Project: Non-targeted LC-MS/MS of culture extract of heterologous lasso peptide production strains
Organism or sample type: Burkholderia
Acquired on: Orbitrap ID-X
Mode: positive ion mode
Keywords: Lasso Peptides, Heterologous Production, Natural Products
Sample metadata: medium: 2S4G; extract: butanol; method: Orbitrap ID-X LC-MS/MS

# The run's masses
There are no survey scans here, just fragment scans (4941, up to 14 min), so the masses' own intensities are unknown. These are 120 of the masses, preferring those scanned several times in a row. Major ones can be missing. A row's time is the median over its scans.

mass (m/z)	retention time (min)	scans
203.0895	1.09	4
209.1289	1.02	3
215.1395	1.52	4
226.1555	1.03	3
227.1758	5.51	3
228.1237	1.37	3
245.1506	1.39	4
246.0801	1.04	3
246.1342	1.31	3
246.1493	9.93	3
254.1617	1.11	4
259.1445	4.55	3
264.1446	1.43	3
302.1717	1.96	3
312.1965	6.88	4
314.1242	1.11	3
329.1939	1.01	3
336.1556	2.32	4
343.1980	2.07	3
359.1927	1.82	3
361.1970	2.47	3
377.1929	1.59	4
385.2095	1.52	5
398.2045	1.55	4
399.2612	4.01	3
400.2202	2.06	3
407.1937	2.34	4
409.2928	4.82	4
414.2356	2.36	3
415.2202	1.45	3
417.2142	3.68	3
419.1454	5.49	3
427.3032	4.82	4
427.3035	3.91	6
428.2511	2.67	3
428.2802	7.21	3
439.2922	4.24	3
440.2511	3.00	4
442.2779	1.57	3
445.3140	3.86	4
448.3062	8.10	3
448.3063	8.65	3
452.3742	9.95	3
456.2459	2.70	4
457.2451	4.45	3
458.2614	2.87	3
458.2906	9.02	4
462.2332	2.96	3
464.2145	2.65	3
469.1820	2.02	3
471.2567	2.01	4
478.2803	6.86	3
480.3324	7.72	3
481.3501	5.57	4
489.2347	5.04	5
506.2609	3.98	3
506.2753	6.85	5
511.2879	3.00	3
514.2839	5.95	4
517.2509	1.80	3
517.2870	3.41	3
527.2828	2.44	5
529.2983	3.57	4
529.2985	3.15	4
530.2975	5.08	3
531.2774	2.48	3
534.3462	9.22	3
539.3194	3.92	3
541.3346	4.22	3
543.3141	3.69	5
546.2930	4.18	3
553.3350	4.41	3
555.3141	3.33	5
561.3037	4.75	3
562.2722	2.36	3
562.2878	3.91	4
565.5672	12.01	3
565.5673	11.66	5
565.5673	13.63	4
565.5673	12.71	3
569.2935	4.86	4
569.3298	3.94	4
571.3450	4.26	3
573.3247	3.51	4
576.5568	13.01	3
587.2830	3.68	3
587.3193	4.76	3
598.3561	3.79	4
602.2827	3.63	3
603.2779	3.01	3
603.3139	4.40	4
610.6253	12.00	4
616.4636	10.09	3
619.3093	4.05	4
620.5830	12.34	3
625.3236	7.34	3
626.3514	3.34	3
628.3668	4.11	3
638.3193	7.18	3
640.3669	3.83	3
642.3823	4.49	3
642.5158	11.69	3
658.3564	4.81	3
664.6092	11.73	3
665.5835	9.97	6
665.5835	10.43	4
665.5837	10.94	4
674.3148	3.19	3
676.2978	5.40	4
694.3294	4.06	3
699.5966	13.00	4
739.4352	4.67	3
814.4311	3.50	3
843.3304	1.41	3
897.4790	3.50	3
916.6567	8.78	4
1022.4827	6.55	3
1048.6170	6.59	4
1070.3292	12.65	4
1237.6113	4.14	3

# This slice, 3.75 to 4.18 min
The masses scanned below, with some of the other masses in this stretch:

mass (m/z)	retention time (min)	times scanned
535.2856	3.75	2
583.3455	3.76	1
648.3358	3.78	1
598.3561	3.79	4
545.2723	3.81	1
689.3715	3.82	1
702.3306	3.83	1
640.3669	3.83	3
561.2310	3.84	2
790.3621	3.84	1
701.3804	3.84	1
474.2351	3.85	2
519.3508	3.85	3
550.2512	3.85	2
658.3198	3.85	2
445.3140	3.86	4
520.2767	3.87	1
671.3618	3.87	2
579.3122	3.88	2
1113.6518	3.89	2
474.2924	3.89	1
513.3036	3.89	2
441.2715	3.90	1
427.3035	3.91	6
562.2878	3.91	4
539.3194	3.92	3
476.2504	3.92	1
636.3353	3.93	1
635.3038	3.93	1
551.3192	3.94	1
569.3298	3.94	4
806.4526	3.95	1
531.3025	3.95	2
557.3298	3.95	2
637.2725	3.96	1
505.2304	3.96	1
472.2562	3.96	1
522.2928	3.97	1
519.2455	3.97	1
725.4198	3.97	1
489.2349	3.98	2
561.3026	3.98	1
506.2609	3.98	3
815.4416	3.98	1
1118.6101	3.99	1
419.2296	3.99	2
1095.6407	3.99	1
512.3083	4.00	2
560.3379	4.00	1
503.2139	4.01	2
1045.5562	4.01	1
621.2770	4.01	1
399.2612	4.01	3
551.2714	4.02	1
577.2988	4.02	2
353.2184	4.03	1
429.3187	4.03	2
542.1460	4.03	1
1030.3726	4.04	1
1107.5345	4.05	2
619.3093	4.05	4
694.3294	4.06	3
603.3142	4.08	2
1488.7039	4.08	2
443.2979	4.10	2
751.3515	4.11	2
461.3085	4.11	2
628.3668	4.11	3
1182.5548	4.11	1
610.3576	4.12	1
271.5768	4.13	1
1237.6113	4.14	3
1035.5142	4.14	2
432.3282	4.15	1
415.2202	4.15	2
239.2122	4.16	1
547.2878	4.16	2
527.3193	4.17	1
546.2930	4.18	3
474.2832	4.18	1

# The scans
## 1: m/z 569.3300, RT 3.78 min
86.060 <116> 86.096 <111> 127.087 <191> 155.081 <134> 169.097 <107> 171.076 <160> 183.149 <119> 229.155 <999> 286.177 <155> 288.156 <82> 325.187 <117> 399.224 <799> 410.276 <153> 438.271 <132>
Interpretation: C26H45N6O8+; most likely C26H44N6O8 as [M+H]+. No structure assigned.

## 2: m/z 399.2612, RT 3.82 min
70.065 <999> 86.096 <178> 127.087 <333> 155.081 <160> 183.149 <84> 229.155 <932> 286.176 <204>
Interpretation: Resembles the [M+H]+ spectrum of diprotin A (CCC(C)C(N)C(=O)N1CCCC1C(=O)NC(C(=O)O)C(C)CC, m/z 342.2387); the precursor differs by +C2H3NO. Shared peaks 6, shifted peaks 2. So [M+H]+ of C19H34N4O5. Treat the relationship as a lead only.

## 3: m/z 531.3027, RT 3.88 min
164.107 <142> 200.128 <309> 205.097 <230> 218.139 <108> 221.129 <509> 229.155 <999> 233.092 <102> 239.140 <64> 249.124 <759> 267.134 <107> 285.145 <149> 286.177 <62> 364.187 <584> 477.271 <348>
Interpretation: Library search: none. Candidate ion formulas, none certain: C24H43N4O9+ 0.45. Neutral losses: 3 H2O to 477.271. Low-mass fragments fit 164.107 C10H14NO+.

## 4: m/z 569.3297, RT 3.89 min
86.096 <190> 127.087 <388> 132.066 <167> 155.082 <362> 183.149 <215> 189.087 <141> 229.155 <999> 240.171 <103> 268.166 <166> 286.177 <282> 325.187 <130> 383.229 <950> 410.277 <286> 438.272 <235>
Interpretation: C26H45N6O8+; most likely C26H44N6O8 as [M+H]+. No structure assigned. This scan alone may not settle the call.

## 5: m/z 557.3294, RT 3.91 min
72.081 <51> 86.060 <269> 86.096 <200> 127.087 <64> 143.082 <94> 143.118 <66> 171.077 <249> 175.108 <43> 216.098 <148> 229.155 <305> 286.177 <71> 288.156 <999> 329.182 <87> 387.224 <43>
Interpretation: C25H45N6O8+; most likely C25H44N6O8 as [M+H]+. No structure assigned.

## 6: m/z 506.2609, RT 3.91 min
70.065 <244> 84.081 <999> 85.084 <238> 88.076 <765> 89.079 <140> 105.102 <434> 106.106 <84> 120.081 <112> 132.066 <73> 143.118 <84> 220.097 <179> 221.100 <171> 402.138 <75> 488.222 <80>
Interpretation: Tentative composition C24H36N5O7+. This ion alone may not settle the call.

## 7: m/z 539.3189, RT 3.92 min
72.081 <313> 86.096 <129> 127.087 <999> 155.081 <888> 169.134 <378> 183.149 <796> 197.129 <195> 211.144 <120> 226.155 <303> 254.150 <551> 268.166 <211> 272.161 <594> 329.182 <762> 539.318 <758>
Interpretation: Elutes with scan 5, and the two masses fit one molecule, C25H44N6O8, as [M+H]+ there and [M+H-H2O]+ here. So this ion is probably C25H43N6O7+.

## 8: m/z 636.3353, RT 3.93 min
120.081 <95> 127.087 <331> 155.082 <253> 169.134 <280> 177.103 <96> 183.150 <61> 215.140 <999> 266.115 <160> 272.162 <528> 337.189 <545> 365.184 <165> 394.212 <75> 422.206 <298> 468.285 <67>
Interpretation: C29H46N7O9+; most likely C29H45N7O9 as [M+H]+. No structure assigned. Class: Polypeptides.
Ranked candidates for C29H45N7O9 [M+H]+:
15% CC(C)C(NC(=O)C1CCCN1C(=O)CNC(=O)C(NC(=O)C1CCCN1C(=O)CNC(=O)C1CCC(=O)N1)C(C)C)C(=O)O (in silico)
85% other

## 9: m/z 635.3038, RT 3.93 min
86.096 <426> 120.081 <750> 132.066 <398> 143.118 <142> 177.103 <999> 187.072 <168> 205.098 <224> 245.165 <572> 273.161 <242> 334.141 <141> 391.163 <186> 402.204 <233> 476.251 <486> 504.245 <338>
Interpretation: Tentative composition C29H43N6O10+. This scan alone may not settle the call.
Ranked candidates for C29H42N6O10 [M+H]+:
14% CC(=O)NC(CCC(N)=O)C(=O)NC(C)C(=O)NC(CC(=O)O)C(=O)NC(CC(C)C)C(=O)NC(Cc1ccccc1)C(=O)O
6% CC(=O)NC(CCC(N)=O)C(=O)NC(CC(C)C)C(=O)NC(CC(=O)O)C(=O)NC(C)C(=O)NC(Cc1ccccc1)C(=O)O
80% other

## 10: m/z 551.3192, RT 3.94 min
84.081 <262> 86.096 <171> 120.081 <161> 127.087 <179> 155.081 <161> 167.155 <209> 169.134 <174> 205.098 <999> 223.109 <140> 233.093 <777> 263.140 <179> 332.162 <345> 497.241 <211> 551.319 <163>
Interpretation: Composition C26H43N6O7+; not identified further. This ion alone may not settle the call.

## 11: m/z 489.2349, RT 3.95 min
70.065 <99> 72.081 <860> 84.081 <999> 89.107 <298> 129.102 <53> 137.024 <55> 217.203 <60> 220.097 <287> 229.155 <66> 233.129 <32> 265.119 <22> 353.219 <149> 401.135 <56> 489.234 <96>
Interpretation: [M+H]+ of C24H32N4O7, probably Cepaciachelin, NCCCCNC(=O)C(CCCCNC(=O)c1cccc(O)c1O)NC(=O)c1cccc(O)c1O. Class: Benzene and substituted derivatives.
Ranked candidates for C24H32N4O7 [M+H]+:
73% Cepaciachelin, NCCCCNC(=O)C(CCCCNC(=O)c1cccc(O)c1O)NC(=O)c1cccc(O)c1O
27% other

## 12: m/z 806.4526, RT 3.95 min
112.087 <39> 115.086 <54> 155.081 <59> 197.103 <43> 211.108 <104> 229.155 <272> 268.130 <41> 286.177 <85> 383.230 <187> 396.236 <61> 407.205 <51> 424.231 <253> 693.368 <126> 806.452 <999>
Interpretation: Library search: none. No confident formula. Low-mass fragments fit 155.081 C7H11N2O2+, 115.086 C5H11N2O+, 112.087 C5H10N3+.

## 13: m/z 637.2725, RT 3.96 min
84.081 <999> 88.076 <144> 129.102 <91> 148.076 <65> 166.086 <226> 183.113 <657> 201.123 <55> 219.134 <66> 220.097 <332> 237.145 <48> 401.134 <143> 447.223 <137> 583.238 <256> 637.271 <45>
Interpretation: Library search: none. Candidate ion formulas, none certain: C29H41N4O12+ 0.42. Low-mass fragments fit 129.102 C6H13N2O+, 88.076 C4H10NO+, 84.081 C5H10N+.

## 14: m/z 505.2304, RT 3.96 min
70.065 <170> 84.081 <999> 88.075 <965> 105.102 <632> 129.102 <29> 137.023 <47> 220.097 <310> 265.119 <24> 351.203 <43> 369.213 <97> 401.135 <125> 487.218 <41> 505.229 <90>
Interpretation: C24H33N4O8+; most likely C24H32N4O8 as [M+H]+. No structure assigned. Class: Benzene and substituted derivatives.

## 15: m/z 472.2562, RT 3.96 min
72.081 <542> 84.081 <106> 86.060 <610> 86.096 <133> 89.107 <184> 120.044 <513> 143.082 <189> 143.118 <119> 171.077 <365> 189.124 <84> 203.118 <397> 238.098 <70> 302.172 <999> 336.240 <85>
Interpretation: C24H34N5O5+; most likely C24H33N5O5 as [M+H]+. No structure assigned. Class: Benzene and substituted derivatives.

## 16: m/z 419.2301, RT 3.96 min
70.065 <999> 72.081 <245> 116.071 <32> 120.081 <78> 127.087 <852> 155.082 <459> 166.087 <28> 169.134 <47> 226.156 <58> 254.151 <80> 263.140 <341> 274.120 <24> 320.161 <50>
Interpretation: Composition C21H31N4O5+; not identified further. Class: Polypeptides. Possibly formed in the source.

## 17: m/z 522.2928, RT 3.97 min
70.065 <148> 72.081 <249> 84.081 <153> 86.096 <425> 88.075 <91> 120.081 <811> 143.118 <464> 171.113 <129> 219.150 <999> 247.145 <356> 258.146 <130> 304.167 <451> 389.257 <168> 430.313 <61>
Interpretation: C25H40N5O7+; most likely C25H39N5O7 as [M+H]+. No structure assigned. Class: Polypeptides.

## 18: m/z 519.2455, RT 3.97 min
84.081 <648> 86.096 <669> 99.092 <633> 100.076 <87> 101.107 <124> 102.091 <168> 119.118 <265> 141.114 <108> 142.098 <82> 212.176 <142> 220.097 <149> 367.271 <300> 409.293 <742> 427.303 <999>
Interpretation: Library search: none. No confident formula. Low-mass fragments fit 119.118 C5H15N2O+, 102.091 C5H12NO+, 99.092 C5H11N2+, 86.096 C5H12N+, 84.081 C5H10N+.

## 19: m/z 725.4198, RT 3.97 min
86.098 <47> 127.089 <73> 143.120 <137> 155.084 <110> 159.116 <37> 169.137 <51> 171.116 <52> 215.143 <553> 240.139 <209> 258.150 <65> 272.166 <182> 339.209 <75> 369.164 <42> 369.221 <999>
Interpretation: Tentative composition C33H57N8O10+. This ion alone may not settle the call.

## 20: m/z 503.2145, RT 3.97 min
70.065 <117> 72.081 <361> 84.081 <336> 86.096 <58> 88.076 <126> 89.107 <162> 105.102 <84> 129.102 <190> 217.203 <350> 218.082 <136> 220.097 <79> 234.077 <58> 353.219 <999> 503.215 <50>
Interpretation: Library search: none. Candidate ion formulas, none certain: C24H31N4O8+ 0.26. Low-mass fragments fit 129.102 C6H13N2O+, 89.107 C4H13N2+, 88.076 C4H10NO+, 84.081 C5H10N+, 72.081 C4H10N+.

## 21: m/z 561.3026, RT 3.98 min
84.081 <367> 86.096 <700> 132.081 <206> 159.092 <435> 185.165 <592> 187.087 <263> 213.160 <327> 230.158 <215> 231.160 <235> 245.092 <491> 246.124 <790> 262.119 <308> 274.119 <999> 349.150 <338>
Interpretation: Tentative composition C25H42N6NaO7+. This ion alone may not settle the call.

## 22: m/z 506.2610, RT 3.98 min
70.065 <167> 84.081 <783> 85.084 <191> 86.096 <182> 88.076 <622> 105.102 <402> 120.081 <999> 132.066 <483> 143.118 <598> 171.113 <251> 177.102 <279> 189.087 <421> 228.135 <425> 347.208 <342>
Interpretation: Appears at about the same time as scan 11, and the two masses fit one molecule, C24H32N4O7, as [M+H]+ there and [M+NH4]+ here. The ion is then C24H36N5O7+.

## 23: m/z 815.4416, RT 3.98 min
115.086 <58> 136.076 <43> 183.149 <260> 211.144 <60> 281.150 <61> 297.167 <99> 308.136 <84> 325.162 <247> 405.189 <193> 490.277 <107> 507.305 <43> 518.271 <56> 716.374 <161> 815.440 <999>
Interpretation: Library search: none. No confident formula. Low-mass fragments fit 136.076 C8H10NO+, 115.086 C5H11N2O+.

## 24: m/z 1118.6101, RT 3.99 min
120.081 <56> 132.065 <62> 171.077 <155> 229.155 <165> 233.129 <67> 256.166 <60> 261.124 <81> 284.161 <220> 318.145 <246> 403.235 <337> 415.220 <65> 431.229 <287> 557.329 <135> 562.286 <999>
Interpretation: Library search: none. No confident formula. Low-mass fragments fit 171.077 C7H11N2O3+, 132.065 C5H10NO3+, 120.081 C8H10N+.

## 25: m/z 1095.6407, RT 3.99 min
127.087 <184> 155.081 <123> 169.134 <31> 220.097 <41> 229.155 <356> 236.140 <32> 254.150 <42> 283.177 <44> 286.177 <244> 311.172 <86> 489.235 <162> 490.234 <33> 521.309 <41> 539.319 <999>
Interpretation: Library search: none. No confident formula. Low-mass fragments fit 155.081 C7H11N2O2+, 127.087 C6H11N2O+.

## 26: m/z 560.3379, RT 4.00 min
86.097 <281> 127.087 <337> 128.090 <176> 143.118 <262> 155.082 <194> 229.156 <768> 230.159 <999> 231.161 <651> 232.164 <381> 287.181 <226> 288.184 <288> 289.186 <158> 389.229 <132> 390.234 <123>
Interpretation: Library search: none. No confident formula. Low-mass fragments fit 155.082 C7H11N2O2+, 143.118 C7H15N2O+, 127.087 C6H11N2O+, 86.097 C5H12N+.

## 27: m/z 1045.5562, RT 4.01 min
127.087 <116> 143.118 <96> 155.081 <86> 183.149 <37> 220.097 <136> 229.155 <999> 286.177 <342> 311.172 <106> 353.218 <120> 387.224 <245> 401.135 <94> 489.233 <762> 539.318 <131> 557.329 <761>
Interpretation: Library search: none. No confident formula. Low-mass fragments fit 155.081 C7H11N2O2+, 143.118 C7H15N2O+, 127.087 C6H11N2O+.

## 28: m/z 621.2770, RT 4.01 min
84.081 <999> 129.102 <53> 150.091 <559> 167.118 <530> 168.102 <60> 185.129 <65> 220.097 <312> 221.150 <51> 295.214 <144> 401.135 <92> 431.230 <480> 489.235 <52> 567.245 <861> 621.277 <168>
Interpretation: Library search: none. Candidate ion formulas, none certain: C29H41N4O11+ 0.14. Neutral losses: 3 H2O to 567.245. Low-mass fragments fit 167.118 C9H15N2O+, 150.091 C9H12NO+, 129.102 C6H13N2O+, 84.081 C5H10N+.

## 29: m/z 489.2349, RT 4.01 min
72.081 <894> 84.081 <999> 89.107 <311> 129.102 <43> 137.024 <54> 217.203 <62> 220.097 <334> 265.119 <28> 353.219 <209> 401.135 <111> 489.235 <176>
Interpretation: [M+H]+ of C24H32N4O7, probably Cepaciachelin, NCCCCNC(=O)C(CCCCNC(=O)c1cccc(O)c1O)NC(=O)c1cccc(O)c1O. Class: Benzene and substituted derivatives.
Ranked candidates for C24H32N4O7 [M+H]+:
73% Cepaciachelin, NCCCCNC(=O)C(CCCCNC(=O)c1cccc(O)c1O)NC(=O)c1cccc(O)c1O
27% other

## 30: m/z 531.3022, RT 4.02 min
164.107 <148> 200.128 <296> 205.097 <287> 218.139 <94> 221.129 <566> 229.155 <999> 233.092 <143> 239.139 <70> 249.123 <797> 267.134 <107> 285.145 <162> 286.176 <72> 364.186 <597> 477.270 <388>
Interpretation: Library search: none. No confident formula. Neutral losses: 3 H2O to 477.270. Low-mass fragments fit 164.107 C10H14NO+.

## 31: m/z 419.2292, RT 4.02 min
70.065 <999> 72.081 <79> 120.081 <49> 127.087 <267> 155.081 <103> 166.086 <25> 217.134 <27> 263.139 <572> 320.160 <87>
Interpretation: C21H31N4O5+; most likely C21H30N4O5 as [M+H]+. No structure assigned. Class: Polypeptides. This scan alone may not settle the call.
Ranked candidates for C21H30N4O5 [M+H]+:
15% CC(C)C(NC(=O)C1CCCN1C(=O)CN)C(=O)NC(Cc1ccccc1)C(=O)O (in silico)
85% other

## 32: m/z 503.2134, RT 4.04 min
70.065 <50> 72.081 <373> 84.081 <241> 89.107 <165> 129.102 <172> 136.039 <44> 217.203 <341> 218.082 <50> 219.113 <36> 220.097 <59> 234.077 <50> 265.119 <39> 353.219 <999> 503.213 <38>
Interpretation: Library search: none. No confident formula. Low-mass fragments fit 129.102 C6H13N2O+, 89.107 C4H13N2+, 84.081 C5H10N+, 72.081 C4H10N+.

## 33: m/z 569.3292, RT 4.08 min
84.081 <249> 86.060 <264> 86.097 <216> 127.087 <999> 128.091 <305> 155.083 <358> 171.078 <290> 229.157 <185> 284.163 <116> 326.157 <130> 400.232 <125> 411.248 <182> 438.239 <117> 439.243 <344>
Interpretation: C26H45N6O8+; most likely C26H44N6O8 as [M+H]+. No structure assigned. This scan alone may not settle the call.

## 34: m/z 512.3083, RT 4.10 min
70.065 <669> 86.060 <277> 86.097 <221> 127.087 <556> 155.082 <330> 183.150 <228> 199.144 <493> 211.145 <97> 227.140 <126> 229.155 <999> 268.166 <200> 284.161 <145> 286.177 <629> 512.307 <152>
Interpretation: C24H42N5O7+; most likely C24H41N5O7 as [M+H]+. No structure assigned. Class: Polypeptides.

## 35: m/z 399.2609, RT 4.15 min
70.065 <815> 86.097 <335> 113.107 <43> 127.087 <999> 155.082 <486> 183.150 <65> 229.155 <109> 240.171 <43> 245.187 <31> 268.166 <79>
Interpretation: C19H35N4O5+; most likely C19H34N4O5 as [M+H]+. No structure assigned. Class: Polypeptides.

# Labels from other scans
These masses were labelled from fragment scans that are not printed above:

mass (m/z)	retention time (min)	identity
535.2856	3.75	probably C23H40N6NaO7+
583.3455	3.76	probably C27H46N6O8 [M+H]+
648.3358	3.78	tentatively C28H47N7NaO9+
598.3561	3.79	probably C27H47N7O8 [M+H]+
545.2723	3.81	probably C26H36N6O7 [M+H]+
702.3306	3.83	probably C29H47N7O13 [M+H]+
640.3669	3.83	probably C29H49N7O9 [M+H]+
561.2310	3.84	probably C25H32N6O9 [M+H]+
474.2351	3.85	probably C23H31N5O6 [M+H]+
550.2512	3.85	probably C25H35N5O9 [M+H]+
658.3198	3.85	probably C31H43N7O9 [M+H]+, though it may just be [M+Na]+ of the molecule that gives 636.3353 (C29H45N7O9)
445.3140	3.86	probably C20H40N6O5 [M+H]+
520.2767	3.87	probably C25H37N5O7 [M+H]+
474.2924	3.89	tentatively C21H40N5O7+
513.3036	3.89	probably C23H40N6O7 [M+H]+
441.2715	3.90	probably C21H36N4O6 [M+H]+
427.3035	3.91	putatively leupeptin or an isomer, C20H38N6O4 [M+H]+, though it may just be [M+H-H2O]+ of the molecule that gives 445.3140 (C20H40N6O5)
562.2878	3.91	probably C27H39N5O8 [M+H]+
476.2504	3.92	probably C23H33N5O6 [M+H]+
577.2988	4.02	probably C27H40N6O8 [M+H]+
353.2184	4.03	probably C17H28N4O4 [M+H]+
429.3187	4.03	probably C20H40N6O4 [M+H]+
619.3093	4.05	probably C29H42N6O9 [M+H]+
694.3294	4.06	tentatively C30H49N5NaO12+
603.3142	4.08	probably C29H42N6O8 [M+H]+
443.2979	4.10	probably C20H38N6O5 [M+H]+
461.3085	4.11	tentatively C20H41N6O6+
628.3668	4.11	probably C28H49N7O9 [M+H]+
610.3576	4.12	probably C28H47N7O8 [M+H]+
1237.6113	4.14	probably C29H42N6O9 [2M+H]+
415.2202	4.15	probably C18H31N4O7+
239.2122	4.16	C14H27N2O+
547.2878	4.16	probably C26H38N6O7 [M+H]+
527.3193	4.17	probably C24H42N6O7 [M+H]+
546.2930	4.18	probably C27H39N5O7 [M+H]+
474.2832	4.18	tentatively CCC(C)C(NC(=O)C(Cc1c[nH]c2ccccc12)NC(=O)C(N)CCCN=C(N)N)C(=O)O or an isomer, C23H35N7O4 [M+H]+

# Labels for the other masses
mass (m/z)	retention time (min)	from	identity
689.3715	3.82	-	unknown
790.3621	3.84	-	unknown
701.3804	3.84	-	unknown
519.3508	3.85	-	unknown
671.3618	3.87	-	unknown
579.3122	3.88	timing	probably [M+Na]+ of the molecule that gives 557.3298 (C25H44N6O8)
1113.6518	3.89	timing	probably [2M+H]+ of the molecule that gives 557.3298 (C25H44N6O8)
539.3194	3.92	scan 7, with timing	probably [M+H-H2O]+ of the molecule that gives 557.3298 (C25H44N6O8)
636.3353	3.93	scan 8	probably C29H45N7O9 [M+H]+
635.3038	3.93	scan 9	tentatively C29H43N6O10+
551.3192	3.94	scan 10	probably C26H43N6O7+
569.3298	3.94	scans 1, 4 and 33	probably C26H44N6O8 [M+H]+
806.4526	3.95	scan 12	unknown
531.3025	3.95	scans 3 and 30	unknown
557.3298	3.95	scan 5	probably C25H44N6O8 [M+H]+
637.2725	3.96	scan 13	unknown
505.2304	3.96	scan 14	probably C24H32N4O8 [M+H]+
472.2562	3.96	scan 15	probably C24H33N5O5 [M+H]+
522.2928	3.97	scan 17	probably C25H39N5O7 [M+H]+
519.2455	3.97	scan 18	unknown
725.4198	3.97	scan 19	tentatively C33H57N8O10+
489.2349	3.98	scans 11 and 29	likely Cepaciachelin, C24H32N4O7 [M+H]+
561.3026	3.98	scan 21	tentatively C25H42N6NaO7+
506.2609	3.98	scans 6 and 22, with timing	probably [M+NH4]+ of the molecule that gives 489.2349 (likely Cepaciachelin)
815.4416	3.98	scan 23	unknown
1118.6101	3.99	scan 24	unknown
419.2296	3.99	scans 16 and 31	probably C21H30N4O5 [M+H]+
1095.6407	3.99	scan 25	unknown
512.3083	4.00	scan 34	probably C24H41N5O7 [M+H]+
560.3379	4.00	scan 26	unknown
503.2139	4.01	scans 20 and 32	unknown
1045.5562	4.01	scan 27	unknown
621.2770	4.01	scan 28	unknown
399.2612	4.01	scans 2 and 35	probably C19H34N4O5 [M+H]+
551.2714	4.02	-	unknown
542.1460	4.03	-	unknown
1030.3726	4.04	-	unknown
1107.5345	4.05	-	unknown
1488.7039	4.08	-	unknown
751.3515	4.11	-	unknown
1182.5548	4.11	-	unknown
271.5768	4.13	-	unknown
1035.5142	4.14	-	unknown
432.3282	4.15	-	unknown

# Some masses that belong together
- At 3.95 min, 4 masses probably come from one molecule, C25H44N6O8: 557.3298 [M+H]+, 579.3122 [M+Na]+, 539.3194 [M+H-H2O]+ and 1113.6518 [2M+H]+.
- At 3.98 min, 2 masses probably come from one molecule, likely Cepaciachelin (C24H32N4O7): 489.2349 [M+H]+ and 506.2609 [M+NH4]+.